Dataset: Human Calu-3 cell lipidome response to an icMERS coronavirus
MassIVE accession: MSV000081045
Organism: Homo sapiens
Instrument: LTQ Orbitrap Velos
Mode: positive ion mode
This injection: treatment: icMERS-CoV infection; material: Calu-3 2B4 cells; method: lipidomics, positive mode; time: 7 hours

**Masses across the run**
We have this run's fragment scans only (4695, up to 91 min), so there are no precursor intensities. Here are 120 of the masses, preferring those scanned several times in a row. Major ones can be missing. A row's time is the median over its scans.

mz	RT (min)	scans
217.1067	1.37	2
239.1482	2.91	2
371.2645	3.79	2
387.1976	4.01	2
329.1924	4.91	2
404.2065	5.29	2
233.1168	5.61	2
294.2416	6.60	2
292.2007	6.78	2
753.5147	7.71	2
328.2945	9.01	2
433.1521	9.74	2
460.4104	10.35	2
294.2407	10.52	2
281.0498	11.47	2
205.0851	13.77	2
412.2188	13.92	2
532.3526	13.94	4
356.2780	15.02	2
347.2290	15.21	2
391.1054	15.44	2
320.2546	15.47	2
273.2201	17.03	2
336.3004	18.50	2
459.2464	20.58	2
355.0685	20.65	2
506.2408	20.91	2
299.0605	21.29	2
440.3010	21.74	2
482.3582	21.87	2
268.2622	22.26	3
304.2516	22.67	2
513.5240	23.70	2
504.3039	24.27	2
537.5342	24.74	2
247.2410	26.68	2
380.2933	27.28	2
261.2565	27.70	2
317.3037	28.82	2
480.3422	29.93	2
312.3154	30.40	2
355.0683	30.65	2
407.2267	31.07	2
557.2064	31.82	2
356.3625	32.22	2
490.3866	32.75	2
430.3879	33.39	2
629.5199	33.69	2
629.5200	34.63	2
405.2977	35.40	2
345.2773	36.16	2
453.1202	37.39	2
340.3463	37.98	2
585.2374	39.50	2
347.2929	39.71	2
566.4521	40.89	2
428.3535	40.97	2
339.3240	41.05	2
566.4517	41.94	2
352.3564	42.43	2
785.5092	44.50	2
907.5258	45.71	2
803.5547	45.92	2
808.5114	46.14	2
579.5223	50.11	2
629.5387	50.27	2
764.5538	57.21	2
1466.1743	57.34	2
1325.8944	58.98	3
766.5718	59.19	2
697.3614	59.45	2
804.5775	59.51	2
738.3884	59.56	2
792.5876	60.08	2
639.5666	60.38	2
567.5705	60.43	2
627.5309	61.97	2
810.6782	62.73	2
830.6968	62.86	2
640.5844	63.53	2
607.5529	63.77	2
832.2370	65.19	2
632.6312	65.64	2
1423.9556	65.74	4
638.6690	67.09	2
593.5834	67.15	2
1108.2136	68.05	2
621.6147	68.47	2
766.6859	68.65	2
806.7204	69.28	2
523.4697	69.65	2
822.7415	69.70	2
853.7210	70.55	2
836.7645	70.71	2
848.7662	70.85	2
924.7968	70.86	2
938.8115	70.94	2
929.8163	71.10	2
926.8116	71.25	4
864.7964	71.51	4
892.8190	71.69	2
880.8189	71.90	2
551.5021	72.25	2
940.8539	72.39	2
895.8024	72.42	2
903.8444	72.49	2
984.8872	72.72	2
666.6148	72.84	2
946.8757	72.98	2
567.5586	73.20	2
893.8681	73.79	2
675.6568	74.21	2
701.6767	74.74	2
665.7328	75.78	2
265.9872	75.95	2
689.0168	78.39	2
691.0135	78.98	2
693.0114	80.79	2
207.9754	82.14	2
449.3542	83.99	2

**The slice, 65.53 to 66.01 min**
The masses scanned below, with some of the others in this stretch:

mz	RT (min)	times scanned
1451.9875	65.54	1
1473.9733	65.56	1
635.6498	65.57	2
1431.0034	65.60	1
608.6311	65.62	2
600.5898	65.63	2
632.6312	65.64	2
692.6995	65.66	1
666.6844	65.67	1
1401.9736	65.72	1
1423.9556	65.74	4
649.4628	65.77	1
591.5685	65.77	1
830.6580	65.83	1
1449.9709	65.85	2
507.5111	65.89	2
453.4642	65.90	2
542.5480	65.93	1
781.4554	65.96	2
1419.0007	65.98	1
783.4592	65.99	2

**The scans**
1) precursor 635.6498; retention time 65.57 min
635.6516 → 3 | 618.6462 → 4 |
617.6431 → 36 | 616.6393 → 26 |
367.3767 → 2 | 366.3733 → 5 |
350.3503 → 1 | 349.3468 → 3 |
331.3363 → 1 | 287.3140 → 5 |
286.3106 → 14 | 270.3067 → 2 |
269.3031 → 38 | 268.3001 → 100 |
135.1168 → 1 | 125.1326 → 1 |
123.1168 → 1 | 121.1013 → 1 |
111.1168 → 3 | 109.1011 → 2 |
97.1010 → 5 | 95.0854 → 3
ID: Precursor loses H2O to 617.6431. Ion formula probably C42H84NO2+. What was isolated is the M+1 isotope of that ion.

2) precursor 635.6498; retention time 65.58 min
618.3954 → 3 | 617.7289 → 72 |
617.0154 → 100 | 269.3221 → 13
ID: Ion formula probably C42H84NO2+. What was isolated is the M+1 isotope of that ion.

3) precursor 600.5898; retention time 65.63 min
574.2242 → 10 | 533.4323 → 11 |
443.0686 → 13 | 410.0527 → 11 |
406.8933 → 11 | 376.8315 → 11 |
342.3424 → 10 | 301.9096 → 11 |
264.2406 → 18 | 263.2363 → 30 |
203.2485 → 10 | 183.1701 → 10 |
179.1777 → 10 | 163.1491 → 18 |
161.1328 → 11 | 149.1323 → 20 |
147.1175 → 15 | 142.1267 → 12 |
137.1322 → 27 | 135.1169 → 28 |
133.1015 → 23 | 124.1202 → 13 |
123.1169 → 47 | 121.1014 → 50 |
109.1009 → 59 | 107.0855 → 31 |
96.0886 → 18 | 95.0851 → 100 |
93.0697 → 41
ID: Ion formula probably C37H78NO4+. This scan alone may not settle the call.

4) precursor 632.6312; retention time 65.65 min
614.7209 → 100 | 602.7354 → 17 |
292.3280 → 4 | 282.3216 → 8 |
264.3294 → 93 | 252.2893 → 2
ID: Ion formula probably C42H82NO2+. This scan alone may not settle the call. Much of the strong signal is not assigned to this ion.

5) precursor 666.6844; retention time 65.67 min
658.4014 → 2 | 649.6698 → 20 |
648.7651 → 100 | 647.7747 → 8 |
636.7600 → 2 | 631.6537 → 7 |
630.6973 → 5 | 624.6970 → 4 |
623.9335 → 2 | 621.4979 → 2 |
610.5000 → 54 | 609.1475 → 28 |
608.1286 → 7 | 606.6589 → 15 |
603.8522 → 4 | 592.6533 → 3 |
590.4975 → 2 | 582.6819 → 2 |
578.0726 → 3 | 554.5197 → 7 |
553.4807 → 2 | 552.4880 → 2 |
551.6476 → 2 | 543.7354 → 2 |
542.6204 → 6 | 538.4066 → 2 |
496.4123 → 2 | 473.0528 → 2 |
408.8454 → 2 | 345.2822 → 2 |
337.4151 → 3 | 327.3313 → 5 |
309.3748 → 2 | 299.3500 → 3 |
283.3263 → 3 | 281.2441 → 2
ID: Likely inorganic or metal-containing ion.

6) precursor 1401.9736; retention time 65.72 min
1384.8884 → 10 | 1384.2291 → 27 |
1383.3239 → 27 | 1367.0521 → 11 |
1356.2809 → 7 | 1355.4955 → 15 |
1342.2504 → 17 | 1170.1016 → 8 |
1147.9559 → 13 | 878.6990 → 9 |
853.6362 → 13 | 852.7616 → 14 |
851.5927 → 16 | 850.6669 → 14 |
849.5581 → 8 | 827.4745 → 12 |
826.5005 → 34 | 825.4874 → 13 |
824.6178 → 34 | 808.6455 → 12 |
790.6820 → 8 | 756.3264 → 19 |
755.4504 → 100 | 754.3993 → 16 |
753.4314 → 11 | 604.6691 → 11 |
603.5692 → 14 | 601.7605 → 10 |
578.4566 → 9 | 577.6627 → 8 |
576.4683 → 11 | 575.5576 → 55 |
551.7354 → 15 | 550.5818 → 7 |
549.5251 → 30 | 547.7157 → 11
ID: Ion formula probably C77H143O17P2+. Another ion of the same compound would help confirm this. Much of the strong signal is not assigned to this ion.

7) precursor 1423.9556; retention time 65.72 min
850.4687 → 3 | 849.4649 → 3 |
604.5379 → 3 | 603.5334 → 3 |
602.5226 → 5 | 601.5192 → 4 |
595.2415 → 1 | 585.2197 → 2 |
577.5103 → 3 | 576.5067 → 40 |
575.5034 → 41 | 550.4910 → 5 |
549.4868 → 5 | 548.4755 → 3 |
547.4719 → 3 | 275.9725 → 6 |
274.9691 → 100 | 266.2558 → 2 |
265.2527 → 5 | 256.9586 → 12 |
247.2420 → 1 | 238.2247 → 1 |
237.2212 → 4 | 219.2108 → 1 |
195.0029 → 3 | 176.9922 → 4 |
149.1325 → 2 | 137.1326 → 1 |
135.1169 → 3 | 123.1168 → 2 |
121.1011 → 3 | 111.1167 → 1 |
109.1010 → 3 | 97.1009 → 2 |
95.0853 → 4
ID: A weak lead: CL 68:4, C77H142O17P2, [M+Na]+.

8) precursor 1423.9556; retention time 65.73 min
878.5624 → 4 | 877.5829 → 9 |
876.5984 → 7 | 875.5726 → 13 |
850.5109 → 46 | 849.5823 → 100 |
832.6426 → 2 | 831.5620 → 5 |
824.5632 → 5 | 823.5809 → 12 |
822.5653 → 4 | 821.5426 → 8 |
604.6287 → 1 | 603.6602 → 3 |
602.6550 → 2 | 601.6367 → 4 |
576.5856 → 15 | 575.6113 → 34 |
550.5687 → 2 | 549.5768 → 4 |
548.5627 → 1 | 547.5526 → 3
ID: Ion formula probably C77H142NaO17P2+. This scan alone may not settle the call. Much of the strong signal is not assigned to this ion.

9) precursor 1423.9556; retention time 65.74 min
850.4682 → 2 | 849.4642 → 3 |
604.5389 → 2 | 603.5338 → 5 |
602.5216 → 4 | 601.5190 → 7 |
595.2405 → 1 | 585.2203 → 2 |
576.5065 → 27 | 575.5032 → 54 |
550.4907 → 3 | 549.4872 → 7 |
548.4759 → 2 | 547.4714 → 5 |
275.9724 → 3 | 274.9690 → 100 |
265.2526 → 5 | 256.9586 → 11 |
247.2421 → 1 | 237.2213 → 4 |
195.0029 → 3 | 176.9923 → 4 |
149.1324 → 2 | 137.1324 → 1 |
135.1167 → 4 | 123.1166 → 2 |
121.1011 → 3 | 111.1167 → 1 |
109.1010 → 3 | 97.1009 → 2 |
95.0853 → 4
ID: A weak lead: CL 68:4, C77H142O17P2, [M+Na]+.

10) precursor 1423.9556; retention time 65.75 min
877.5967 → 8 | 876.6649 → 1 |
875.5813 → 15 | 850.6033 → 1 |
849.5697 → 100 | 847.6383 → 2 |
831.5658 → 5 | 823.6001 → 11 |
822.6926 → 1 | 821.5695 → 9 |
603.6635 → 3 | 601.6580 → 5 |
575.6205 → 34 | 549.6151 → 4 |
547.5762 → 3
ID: Ion formula probably C77H142NaO17P2+. This scan alone may not settle the call. Much of the strong signal is not assigned to this ion.

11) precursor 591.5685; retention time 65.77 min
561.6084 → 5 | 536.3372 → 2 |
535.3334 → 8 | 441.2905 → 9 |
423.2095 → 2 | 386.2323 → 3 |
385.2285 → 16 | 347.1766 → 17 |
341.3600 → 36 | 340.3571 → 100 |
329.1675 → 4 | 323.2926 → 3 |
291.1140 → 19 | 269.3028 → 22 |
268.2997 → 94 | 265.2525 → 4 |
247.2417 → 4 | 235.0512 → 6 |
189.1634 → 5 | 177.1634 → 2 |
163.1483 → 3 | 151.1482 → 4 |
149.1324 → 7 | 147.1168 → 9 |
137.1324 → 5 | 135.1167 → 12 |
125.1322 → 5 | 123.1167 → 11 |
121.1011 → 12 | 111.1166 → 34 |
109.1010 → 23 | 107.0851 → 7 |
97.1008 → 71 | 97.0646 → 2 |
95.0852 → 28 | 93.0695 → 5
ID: By mass alone: 135.1167 C10H15+, 111.1166 C8H15+, 109.1010 C8H13+, 97.1008 C7H13+, 95.0852 C7H11+.

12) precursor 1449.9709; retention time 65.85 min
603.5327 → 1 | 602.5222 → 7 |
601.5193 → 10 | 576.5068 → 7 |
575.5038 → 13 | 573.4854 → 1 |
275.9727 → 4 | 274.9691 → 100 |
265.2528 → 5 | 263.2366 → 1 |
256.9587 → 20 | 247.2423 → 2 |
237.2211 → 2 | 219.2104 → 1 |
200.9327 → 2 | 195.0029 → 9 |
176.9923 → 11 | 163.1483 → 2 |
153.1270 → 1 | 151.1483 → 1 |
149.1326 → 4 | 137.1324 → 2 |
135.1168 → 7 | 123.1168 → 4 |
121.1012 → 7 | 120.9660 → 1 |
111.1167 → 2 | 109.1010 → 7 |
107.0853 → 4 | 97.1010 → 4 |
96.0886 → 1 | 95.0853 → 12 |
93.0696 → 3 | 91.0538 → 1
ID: Ion formula probably C79H144NaO17P2+.

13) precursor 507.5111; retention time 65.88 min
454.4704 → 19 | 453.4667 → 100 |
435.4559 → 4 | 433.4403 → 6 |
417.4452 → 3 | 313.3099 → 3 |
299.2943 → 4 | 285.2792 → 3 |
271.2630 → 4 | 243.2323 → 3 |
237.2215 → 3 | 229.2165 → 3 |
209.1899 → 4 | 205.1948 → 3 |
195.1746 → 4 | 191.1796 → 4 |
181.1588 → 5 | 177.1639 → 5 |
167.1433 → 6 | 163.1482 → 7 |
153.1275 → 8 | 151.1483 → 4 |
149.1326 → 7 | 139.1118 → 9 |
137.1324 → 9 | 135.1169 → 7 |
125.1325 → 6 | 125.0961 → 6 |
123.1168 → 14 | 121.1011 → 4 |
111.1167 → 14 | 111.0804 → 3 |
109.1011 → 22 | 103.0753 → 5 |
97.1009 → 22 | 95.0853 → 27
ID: By mass alone: 123.1168 C9H15+, 111.1167 C8H15+, 109.1011 C8H13+, 97.1009 C7H13+, 95.0853 C7H11+. Ranked ion formulas (unconfirmed): C34H67O2+, score 0.88.

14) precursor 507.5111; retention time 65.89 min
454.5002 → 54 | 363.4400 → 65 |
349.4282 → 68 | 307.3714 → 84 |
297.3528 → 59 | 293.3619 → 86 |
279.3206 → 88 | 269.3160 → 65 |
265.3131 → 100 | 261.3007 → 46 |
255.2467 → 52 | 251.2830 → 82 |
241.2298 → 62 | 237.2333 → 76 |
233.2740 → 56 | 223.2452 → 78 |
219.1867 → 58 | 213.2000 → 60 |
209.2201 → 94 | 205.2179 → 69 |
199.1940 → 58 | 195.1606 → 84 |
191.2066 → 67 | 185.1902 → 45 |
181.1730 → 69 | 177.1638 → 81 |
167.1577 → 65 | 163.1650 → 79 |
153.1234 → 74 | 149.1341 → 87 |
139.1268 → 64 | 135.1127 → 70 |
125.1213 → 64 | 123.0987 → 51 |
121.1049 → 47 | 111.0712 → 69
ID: Ion formula probably C34H67O2+. This scan alone may not settle the call.

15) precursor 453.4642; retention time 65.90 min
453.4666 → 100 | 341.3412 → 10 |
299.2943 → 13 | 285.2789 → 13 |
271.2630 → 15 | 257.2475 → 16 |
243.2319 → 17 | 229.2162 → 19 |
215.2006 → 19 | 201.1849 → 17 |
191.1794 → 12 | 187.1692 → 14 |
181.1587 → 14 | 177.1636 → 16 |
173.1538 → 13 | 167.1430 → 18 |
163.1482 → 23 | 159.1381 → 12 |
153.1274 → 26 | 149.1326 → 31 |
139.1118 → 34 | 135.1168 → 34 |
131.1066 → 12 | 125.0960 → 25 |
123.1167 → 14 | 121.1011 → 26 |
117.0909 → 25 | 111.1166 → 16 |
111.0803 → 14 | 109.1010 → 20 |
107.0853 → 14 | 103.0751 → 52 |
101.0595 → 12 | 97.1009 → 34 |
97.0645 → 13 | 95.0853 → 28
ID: Ion formula probably C30H61O2+. Class: Fatty Acyls.

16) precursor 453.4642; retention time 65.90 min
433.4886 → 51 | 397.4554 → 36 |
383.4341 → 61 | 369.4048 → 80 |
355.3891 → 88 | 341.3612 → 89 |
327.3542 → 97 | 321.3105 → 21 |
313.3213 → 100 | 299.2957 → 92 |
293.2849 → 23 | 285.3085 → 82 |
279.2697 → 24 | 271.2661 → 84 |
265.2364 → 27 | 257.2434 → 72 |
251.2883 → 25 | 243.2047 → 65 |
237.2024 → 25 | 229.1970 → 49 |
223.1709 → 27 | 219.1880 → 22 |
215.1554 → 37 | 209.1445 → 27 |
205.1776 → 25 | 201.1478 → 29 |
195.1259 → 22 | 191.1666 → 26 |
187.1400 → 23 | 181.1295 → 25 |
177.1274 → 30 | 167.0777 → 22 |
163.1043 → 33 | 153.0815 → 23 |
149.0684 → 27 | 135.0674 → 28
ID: Ion formula probably C30H61O2+. Much of the strong signal is not assigned to this ion.

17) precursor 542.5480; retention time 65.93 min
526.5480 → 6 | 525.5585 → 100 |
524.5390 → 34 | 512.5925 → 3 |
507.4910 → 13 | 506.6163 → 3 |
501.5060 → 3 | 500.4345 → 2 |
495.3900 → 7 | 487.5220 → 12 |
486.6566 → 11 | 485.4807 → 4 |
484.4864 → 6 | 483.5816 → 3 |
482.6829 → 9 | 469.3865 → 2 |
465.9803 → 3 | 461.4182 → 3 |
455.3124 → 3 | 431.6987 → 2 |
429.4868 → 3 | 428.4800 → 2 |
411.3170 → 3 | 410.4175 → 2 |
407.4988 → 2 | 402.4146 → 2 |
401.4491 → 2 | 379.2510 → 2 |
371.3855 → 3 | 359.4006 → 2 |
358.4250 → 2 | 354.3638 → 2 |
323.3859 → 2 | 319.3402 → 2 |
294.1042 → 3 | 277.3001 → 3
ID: Precursor loses H2O to 524.5390. Ion formula probably C34H72NO3+. This scan alone may not settle the call.

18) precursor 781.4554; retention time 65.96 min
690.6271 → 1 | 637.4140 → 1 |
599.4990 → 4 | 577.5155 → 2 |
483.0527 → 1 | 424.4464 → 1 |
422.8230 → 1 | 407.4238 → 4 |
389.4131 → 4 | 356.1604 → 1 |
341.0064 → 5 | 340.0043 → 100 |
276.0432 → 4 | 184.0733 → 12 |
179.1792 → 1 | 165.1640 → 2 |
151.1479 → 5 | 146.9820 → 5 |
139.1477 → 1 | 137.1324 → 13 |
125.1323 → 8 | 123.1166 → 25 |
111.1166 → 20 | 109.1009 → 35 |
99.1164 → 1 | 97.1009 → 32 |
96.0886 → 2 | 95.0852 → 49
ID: By mass alone: 123.1166 C9H15+, 111.1166 C8H15+, 109.1009 C8H13+, 97.1009 C7H13+, 95.0852 C7H11+.

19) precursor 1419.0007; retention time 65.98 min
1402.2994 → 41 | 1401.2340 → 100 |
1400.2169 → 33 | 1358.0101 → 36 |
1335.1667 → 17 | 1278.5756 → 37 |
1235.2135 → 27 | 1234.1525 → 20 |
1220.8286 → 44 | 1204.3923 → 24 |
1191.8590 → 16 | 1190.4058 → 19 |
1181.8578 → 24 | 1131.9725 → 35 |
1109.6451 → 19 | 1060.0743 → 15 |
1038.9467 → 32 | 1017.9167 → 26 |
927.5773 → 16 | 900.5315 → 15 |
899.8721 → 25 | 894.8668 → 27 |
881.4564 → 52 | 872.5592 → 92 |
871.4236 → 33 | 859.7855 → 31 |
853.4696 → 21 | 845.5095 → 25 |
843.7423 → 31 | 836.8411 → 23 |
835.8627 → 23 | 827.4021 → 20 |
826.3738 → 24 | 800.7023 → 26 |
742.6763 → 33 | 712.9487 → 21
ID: Ion formula probably C77H146NO17P2+. Much of the strong signal is not assigned to this ion.

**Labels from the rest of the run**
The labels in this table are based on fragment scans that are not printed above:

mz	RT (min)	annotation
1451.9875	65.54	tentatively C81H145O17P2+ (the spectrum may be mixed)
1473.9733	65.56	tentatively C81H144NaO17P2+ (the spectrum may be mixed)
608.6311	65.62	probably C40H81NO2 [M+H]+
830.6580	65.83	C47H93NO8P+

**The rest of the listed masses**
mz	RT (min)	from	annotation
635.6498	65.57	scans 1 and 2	perhaps an isotope peak of C42H84NO2+
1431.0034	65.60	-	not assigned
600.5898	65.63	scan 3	tentatively C37H78NO4+
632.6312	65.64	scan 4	tentatively C42H82NO2+ (the spectrum may be mixed)
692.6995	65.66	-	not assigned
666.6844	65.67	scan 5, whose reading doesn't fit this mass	not assigned
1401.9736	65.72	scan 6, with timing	probably [M+H]+ of the molecule that gives 1423.9556 (tentatively CL 68:4)
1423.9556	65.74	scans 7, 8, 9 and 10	tentatively CL 68:4, C77H142O17P2 [M+Na]+
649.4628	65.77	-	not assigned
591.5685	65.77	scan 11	not assigned
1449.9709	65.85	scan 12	tentatively C79H144NaO17P2+
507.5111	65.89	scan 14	tentatively C34H67O2+
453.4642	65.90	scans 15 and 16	tentatively C30H61O2+
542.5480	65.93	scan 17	tentatively C34H72NO3+
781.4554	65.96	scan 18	not assigned
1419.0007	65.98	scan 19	tentatively C77H146NO17P2+ (the spectrum may be mixed)
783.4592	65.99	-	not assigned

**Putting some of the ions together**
- At 65.74 min, 2 masses probably come from one molecule, tentatively CL 68:4 (C77H142O17P2): 1423.9556 [M+Na]+ and 1401.9736 [M+H]+.